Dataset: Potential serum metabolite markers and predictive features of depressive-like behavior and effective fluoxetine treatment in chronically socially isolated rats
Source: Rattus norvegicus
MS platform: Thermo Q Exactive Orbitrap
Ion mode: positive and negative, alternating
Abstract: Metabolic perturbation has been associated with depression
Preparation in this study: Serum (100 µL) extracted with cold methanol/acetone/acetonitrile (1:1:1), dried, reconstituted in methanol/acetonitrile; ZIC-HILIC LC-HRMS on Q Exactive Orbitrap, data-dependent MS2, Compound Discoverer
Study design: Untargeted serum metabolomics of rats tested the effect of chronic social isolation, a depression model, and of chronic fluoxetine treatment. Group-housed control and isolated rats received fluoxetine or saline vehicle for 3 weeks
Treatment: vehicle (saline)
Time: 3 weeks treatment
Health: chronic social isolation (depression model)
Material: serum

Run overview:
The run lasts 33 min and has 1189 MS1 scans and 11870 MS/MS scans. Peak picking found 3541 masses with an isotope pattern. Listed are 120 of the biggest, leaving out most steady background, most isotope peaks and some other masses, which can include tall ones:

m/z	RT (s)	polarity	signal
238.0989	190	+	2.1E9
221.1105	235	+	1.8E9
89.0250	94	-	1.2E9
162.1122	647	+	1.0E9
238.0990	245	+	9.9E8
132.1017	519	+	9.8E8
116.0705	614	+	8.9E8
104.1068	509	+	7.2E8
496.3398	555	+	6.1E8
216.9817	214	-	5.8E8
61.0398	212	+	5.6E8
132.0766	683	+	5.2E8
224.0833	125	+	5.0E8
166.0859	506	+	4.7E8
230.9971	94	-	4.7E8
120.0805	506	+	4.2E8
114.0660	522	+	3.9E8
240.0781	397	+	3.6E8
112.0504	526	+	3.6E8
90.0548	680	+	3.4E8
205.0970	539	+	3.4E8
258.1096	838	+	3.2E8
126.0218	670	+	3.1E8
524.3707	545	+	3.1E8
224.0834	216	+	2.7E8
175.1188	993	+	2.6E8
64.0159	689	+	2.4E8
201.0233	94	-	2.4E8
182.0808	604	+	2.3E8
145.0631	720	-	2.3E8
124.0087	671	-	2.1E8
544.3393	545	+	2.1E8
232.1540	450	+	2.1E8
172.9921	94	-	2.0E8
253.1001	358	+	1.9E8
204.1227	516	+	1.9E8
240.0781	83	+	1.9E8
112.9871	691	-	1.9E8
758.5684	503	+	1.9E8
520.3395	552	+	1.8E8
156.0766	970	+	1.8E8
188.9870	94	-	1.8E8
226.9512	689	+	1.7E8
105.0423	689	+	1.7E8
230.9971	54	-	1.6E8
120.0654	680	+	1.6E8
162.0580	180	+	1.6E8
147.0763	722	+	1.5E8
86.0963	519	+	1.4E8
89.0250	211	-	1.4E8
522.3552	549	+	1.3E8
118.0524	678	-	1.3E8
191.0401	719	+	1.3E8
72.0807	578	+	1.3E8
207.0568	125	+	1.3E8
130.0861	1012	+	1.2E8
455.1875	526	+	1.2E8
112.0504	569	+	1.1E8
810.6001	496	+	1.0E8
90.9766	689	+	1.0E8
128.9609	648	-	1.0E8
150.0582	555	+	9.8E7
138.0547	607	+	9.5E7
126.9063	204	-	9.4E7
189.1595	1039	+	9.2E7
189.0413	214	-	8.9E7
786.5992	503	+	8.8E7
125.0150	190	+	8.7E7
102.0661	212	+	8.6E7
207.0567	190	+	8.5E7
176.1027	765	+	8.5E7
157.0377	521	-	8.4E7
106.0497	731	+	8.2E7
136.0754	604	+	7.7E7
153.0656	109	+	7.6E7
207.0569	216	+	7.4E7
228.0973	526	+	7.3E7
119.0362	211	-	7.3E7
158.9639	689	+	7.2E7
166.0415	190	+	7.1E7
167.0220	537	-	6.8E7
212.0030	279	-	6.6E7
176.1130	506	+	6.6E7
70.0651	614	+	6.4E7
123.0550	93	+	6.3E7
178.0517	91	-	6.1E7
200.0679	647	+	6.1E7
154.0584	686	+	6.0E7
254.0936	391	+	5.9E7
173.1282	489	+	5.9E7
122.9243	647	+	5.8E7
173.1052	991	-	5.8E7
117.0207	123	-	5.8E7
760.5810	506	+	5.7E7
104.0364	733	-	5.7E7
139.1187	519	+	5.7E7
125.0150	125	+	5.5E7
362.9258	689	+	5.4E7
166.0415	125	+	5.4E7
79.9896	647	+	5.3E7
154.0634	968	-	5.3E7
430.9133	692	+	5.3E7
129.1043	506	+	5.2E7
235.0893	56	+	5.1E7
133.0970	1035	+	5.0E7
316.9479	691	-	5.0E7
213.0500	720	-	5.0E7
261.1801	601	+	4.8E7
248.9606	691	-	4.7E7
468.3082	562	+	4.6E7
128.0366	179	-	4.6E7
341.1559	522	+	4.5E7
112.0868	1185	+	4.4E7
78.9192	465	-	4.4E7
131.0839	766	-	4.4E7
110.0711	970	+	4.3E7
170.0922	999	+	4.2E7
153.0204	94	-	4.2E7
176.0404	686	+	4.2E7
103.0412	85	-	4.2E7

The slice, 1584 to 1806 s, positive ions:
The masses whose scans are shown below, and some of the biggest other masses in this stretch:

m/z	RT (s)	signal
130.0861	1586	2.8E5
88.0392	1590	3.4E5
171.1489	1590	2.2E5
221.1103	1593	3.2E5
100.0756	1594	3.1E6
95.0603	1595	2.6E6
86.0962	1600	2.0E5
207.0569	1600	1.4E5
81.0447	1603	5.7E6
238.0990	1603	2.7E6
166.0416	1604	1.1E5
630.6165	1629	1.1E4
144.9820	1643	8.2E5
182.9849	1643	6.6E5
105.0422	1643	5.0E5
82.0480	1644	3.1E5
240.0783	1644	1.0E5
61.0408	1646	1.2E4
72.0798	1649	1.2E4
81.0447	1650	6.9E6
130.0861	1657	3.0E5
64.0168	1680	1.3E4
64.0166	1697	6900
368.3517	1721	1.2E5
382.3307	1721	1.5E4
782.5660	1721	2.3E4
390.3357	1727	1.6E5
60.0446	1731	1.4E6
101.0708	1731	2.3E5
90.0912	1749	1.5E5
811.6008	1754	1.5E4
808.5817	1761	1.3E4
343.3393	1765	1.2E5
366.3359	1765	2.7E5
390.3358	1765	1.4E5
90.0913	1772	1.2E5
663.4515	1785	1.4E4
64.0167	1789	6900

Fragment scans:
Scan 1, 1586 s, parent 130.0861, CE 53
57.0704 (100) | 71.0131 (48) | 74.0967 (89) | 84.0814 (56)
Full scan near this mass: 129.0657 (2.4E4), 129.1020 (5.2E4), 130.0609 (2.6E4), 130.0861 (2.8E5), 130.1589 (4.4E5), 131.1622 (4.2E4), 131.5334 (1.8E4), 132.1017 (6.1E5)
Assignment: Ion formula C6H12NO2+; adduct and structure open.
Possible structures for C6H11NO2 [M+H]+ (probability):
  Pipecolic acid, O=C(O)C1CCCCN1: 11%
  other: 89%
Assigned peaks:
  84.0814 C5H10N+ (loss of CH2O2)
  74.0967 C4H12N+ (loss of C2O2)
  71.0131 C3H3O2+ (loss of C3H9N)
  57.0704 C4H9+ (loss of C2H3NO2)

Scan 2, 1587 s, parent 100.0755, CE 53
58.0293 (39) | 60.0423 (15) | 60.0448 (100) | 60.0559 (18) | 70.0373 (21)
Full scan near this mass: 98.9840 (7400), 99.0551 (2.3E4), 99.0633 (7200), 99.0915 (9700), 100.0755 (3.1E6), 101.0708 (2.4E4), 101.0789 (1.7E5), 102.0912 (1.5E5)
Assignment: Ion formula C5H10NO+; adduct and structure open.
Assigned peaks:
  60.0448 C2H6NO+ (loss of C3H4)
  58.0293 C2H4NO+ (loss of C3H6)

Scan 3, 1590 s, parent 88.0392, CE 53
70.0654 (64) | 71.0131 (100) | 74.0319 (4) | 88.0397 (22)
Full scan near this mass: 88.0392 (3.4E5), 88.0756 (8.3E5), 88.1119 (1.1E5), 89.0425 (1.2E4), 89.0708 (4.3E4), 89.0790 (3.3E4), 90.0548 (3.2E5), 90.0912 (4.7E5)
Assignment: Ion formula C3H6NO2+; adduct and structure open.
Assigned peaks:
  88.0397 precursor
  71.0131 C3H3O2+ (loss of NH3)

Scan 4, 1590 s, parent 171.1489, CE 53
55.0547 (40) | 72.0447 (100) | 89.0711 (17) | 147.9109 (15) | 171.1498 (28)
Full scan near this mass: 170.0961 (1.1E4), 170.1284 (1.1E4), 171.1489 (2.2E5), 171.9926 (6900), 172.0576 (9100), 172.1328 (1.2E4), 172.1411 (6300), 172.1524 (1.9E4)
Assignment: Likely formula C9H18N2O ([M+H]+, ion C9H19N2O+).
Possible structures for C9H18N2O [M+H]+ (probability):
  3-Cyclohexyl-1,1-dimethylurea, CN(C)C(=O)NC1CCCCC1: 33%
  N,N,4,4,6-pentamethyl-5,6-dihydro-1,3-oxazin-2-amine, CC1CC(C)(C)N=C(N(C)C)O1: 5%
  other: 62%
Assigned peaks:
  171.1498 precursor
  89.0711 C3H9N2O+ (loss of C6H10)
  72.0447 C3H6NO+ (loss of C6H13N)
  55.0547 C4H7+ (loss of C5H12N2O)

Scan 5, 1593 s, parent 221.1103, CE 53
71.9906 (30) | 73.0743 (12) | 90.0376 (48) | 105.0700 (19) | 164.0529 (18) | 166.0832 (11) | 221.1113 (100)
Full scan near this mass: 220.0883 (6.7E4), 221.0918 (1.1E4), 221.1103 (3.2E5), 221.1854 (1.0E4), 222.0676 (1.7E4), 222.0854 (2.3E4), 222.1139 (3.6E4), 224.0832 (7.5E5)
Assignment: Xylazine, Cc1cccc(C)c1NC1=NCCCS1 or a close isomer (C12H16N2S, [M+H]+). Likely class: Benzene and substituted derivatives.
Possible structures for C12H16N2S [M+H]+ (probability):
  Xylazine, Cc1cccc(C)c1NC1=NCCCS1: 46%
  other: 54%
Assigned peaks:
  221.1113 precursor
  164.0529 C9H10NS+ (loss of C3H7N)
  105.0700 C8H9+ (loss of C4H8N2S)
  90.0376 C3H8NS+ (loss of C9H9N)
  71.9906 C2H2NS+ (loss of C10H15N)

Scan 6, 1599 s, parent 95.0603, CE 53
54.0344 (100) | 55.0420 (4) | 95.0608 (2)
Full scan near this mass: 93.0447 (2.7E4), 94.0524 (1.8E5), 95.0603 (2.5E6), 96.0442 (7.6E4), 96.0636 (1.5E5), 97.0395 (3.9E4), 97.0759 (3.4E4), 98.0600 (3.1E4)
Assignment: Ion formula C5H7N2+; adduct and structure open.
Assigned peaks:
  95.0608 precursor
  54.0344 C3H4N+ (loss of C2H3N)

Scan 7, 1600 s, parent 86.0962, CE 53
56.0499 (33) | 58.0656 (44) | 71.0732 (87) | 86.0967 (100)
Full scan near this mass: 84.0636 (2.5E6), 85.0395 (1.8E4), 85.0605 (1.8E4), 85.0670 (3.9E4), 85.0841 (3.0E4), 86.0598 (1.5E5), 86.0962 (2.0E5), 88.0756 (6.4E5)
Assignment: Ion formula C5H12N+; adduct and structure open. Likely class: Organonitrogen compounds.
Assigned peaks:
  86.0967 precursor
  58.0656 C3H8N+ (loss of C2H4)
  56.0499 C3H6N+ (loss of C2H6)

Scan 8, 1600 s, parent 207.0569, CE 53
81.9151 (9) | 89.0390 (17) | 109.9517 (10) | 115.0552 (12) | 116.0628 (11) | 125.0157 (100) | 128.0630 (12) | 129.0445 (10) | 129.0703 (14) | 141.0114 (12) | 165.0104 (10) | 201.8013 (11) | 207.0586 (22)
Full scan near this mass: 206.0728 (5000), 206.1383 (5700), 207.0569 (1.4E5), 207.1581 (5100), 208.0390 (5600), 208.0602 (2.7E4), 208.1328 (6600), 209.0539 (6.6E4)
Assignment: Ion formula C12H12ClO+; adduct and structure open.
Assigned peaks:
  207.0586 precursor
  165.0104 C9H6ClO+ (loss of C3H6)
  141.0114 C7H6ClO+ (loss of C5H6)
  129.0703 C10H9+ (loss of C2H3ClO)
  128.0630 C10H8+•
  125.0157 C7H6Cl+ (loss of C5H6O)
  116.0628 C9H8+•
  115.0552 C9H7+ (loss of C3H5ClO)
  89.0390 C7H5+ (loss of C5H7ClO)

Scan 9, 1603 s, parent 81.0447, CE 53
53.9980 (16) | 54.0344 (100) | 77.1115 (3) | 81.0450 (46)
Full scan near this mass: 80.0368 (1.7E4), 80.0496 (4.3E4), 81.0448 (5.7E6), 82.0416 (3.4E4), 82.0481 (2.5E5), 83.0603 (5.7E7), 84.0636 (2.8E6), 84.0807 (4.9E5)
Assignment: Likely formula C4H4N2 ([M+H]+, ion C4H5N2+).
Possible structures for C4H4N2 [M+H]+ (probability):
  Pyrimidine, c1cncnc1: 37%
  Pyrazine, c1cnccn1: 21%
  Pyridazine, c1ccnnc1: 7%
  other: 35%
Assigned peaks:
  81.0450 precursor
  54.0344 C3H4N+ (loss of HCN)

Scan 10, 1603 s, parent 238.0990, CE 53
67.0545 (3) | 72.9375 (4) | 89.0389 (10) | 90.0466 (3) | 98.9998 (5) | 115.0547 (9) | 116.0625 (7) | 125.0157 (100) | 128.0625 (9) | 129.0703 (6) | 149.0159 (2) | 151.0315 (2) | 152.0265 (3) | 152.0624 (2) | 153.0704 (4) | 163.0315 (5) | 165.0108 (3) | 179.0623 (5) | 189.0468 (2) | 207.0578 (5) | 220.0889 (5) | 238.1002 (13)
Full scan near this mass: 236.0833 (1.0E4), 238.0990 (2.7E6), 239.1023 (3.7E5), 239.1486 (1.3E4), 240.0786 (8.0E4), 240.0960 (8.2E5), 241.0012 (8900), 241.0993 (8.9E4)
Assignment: C13H16ClNO, seen as [M+H]+. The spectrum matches Ketamine, CNC1(c2ccccc2Cl)CCCCC1=O (MSI level 2). (Benzenoids / Benzene and substituted derivatives).
Assigned peaks:
  238.1002 precursor
  165.0108 C9H6ClO+ (loss of C4H11N)
  163.0315 C10H8Cl+ (loss of C3H9NO)
  152.0265 C8H7ClN+ (loss of C5H10O)
  151.0315 C9H8Cl+ (loss of C4H9NO)
  149.0159 C9H6Cl+ (loss of C4H11NO)
  129.0703 C10H9+ (loss of C3H8ClNO)
  125.0157 C7H6Cl+ chlorobenzyl
  115.0547 C9H7+ (loss of C4H10ClNO)
  98.9998 C5H4Cl+ (loss of C8H13NO)
  89.0389 C7H5+ (loss of C6H12ClNO)
  67.0545 C5H7+ (loss of C8H10ClNO)

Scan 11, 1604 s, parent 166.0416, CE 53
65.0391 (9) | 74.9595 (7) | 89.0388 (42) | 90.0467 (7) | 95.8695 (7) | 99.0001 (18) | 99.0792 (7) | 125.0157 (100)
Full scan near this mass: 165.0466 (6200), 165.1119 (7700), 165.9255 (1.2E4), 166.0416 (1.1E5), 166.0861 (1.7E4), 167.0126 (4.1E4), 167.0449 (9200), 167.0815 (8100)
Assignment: Ion formula C9H9ClN+; adduct and structure open. Likely class: Benzene and substituted derivatives.
Assigned peaks:
  125.0157 C7H6Cl+ (loss of C2H3N)
  99.0001 C5H4Cl+ (loss of C4H5N)
  89.0388 C7H5+ (loss of C2H4ClN)
  65.0391 C5H5+ (loss of C4H4ClN)

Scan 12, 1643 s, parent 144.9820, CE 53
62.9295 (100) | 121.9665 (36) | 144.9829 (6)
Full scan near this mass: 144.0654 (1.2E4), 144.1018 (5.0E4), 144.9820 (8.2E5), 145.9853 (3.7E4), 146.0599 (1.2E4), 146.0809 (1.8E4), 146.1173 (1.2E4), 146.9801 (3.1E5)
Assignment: Reads as inorganic or metal-containing ion.

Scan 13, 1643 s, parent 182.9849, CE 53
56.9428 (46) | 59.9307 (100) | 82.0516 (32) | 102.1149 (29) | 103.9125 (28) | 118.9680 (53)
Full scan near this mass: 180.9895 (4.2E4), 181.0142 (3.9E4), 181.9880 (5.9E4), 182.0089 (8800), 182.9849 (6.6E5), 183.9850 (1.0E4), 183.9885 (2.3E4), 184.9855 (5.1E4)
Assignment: Reads as inorganic or metal-containing ion. This scan alone may not settle the call.

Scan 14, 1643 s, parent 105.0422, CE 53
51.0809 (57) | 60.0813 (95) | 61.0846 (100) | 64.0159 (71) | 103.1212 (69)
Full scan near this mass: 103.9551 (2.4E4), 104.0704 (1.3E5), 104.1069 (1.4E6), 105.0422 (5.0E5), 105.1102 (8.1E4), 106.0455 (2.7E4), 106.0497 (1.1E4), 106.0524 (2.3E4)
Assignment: Ion formula C4H6N2Na+; adduct and structure open. This ion alone may not settle the call.

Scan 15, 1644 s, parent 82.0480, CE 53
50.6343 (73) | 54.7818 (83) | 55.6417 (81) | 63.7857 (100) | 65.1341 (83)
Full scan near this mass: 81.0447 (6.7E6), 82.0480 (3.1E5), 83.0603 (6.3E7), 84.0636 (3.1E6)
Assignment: Best ion formula, uncertain: C4H5N2+. The selected precursor is its M+1 isotope peak.

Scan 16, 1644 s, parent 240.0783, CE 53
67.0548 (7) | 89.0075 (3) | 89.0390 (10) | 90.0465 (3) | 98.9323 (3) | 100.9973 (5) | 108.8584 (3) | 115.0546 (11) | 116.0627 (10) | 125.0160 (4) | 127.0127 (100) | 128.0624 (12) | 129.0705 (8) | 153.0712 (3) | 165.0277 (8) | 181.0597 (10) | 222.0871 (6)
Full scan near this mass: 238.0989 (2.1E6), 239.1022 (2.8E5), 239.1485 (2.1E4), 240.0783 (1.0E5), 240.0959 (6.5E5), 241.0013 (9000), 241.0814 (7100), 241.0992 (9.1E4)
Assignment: Best ion formula, uncertain: C12H15ClNO2+. The call may need more than this one scan. Much of the strong signal is not assigned to this ion. The spectrum may be mixed.

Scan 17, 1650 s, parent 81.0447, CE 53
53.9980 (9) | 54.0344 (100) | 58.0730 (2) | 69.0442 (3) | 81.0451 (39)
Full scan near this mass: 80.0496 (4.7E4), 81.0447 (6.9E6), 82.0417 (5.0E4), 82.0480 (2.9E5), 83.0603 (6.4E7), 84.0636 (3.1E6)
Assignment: Likely formula C4H4N2 ([M+H]+, ion C4H5N2+).
Possible structures for C4H4N2 [M+H]+ (probability):
  Pyridazine, c1ccnnc1: 11%
  Pyrimidine, c1cncnc1: 11%
  Pyrazine, c1cnccn1: 5%
  other: 73%
Assigned peaks:
  81.0451 precursor
  54.0344 C3H4N+ (loss of HCN)

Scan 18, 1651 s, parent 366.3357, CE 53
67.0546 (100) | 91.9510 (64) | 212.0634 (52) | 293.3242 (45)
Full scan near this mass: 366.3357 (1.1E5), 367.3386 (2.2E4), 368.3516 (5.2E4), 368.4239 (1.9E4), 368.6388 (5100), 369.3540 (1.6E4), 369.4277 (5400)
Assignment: Best ion formula, uncertain: C23H44NO2+. Much of the strong signal is not assigned to this ion.

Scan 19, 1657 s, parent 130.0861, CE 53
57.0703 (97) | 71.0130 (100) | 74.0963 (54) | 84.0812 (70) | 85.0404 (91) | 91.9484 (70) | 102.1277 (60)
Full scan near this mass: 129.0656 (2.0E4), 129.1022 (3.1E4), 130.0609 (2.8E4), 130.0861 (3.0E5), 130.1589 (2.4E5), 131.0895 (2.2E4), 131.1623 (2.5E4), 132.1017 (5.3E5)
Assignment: Likely formula C6H11NO2 ([M+H]+, ion C6H12NO2+).
Assigned peaks:
  84.0812 C5H10N+ (loss of CH2O2)
  74.0963 C4H12N+ (loss of C2O2)
  71.0130 C3H3O2+ (loss of C3H9N)
  57.0703 C4H9+ (loss of C2H3NO2)

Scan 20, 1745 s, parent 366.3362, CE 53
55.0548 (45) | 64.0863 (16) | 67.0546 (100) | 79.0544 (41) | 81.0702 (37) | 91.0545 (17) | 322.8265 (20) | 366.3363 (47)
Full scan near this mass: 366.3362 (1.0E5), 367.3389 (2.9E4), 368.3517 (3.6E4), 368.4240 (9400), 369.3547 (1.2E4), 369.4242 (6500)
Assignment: Ion formula C23H44NO2+; adduct and structure open.
Assigned peaks:
  366.3363 precursor
  91.0545 C7H7+
  81.0702 C6H9+
  79.0544 C6H7+
  67.0546 C5H7+
  55.0548 C4H7+

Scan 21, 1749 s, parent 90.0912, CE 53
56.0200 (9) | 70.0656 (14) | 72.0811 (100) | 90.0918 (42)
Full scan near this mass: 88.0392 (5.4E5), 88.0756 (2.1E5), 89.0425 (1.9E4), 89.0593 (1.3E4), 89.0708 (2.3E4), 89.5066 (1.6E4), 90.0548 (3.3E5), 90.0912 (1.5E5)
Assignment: Likely formula C4H11NO ([M+H]+, ion C4H12NO+).
Possible structures for C4H11NO [M+H]+ (probability):
  Dimethylethanolamine, CN(C)CCO: 41%
  2-(ethylamino)ethanol, CCNCCO: 11%
  propan-2-yloxymethanamine, CC(C)OCN: 4%
  other: 44%
Assigned peaks:
  90.0918 precursor
  72.0811 C4H10N+ (loss of H2O)

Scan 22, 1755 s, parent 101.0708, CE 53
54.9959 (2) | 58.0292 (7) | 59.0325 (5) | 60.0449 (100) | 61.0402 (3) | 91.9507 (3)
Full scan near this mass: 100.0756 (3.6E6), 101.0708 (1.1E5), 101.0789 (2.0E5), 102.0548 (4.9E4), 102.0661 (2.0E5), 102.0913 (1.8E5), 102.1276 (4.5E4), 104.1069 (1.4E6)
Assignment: Ion formula C4H9N2O+; adduct and structure open.
Assigned peaks:
  60.0449 C2H6NO+ (loss of C2H3N)
  58.0292 C2H4NO+ (loss of C2H5N)

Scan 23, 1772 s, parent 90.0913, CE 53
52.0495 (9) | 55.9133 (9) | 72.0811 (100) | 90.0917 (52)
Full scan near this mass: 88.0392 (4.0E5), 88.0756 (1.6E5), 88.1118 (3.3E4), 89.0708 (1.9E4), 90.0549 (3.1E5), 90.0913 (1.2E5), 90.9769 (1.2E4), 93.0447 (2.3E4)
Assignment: Likely formula C4H11NO ([M+H]+, ion C4H12NO+).
Possible structures for C4H11NO [M+H]+ (probability):
  Dimethylethanolamine, CN(C)CCO: 41%
  2-(ethylamino)ethanol, CCNCCO: 12%
  1-amino-2-methylpropan-1-ol, CC(C)C(N)O: 5%
  other: 42%
Assigned peaks:
  90.0917 precursor
  72.0811 C4H10N+ (loss of H2O)

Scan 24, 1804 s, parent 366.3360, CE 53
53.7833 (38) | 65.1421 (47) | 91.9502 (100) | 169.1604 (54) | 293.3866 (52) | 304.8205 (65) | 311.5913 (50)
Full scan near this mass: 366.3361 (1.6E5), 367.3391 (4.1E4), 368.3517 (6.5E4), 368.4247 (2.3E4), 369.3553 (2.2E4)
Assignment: Ion formula C23H44NO2+; adduct and structure open. This scan alone may not settle the call. Much of the strong signal is not assigned to this ion.

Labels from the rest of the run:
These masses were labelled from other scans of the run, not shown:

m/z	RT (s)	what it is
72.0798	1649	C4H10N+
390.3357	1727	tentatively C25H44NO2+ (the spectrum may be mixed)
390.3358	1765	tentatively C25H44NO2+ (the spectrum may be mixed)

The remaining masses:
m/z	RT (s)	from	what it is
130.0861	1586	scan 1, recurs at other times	C6H12NO2+ (perhaps background, or a peak's tail)
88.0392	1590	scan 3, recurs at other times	C3H6NO2+ (perhaps background, or a peak's tail)
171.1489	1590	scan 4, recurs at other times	probably C9H18N2O [M+H]+ (perhaps background, or a peak's tail)
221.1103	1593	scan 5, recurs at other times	Xylazine or an isomer, C12H16N2S [M+H]+ (perhaps background, or a peak's tail)
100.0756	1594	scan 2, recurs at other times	C5H10NO+ (perhaps background, or a peak's tail)
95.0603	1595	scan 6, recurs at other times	C5H7N2+ (perhaps background, or a peak's tail)
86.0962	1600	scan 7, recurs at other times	C5H12N+ (perhaps background, or a peak's tail)
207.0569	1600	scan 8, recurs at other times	C12H12ClO+ (perhaps background, or a peak's tail)
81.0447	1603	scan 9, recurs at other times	probably C4H4N2 [M+H]+ (perhaps background, or a peak's tail)
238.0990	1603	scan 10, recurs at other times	putatively Ketamine, C13H16ClNO [M+H]+ (perhaps background, or a peak's tail)
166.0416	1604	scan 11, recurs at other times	C9H9ClN+ (perhaps background, or a peak's tail)
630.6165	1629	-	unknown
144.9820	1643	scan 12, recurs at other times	probably an inorganic or metal-containing ion (perhaps background, or a peak's tail)
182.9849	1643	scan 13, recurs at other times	probably an inorganic or metal-containing ion (perhaps background, or a peak's tail)
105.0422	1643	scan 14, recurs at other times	probably C4H6N2Na+ (perhaps background, or a peak's tail)
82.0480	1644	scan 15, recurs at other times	perhaps an isotope peak of C4H5N2+ (perhaps background, or a peak's tail)
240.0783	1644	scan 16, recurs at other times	tentatively C12H15ClNO2+ (the spectrum may be mixed) (perhaps background, or a peak's tail)
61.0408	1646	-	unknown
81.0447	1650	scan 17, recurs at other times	probably C4H4N2 [M+H]+ (perhaps background, or a peak's tail)
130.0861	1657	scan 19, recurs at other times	probably C6H11NO2 [M+H]+ (perhaps background, or a peak's tail)
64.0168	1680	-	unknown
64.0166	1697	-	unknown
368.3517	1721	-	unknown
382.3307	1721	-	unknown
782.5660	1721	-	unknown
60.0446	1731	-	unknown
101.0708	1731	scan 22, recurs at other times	C4H9N2O+ (perhaps background, or a peak's tail)
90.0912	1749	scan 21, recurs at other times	probably C4H11NO [M+H]+ (perhaps background, or a peak's tail)
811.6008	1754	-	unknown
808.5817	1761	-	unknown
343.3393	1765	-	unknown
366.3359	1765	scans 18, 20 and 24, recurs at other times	tentatively C23H44NO2+ (the spectrum may be mixed) (perhaps background, or a peak's tail)
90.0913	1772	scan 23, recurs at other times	probably C4H11NO [M+H]+ (perhaps background, or a peak's tail)
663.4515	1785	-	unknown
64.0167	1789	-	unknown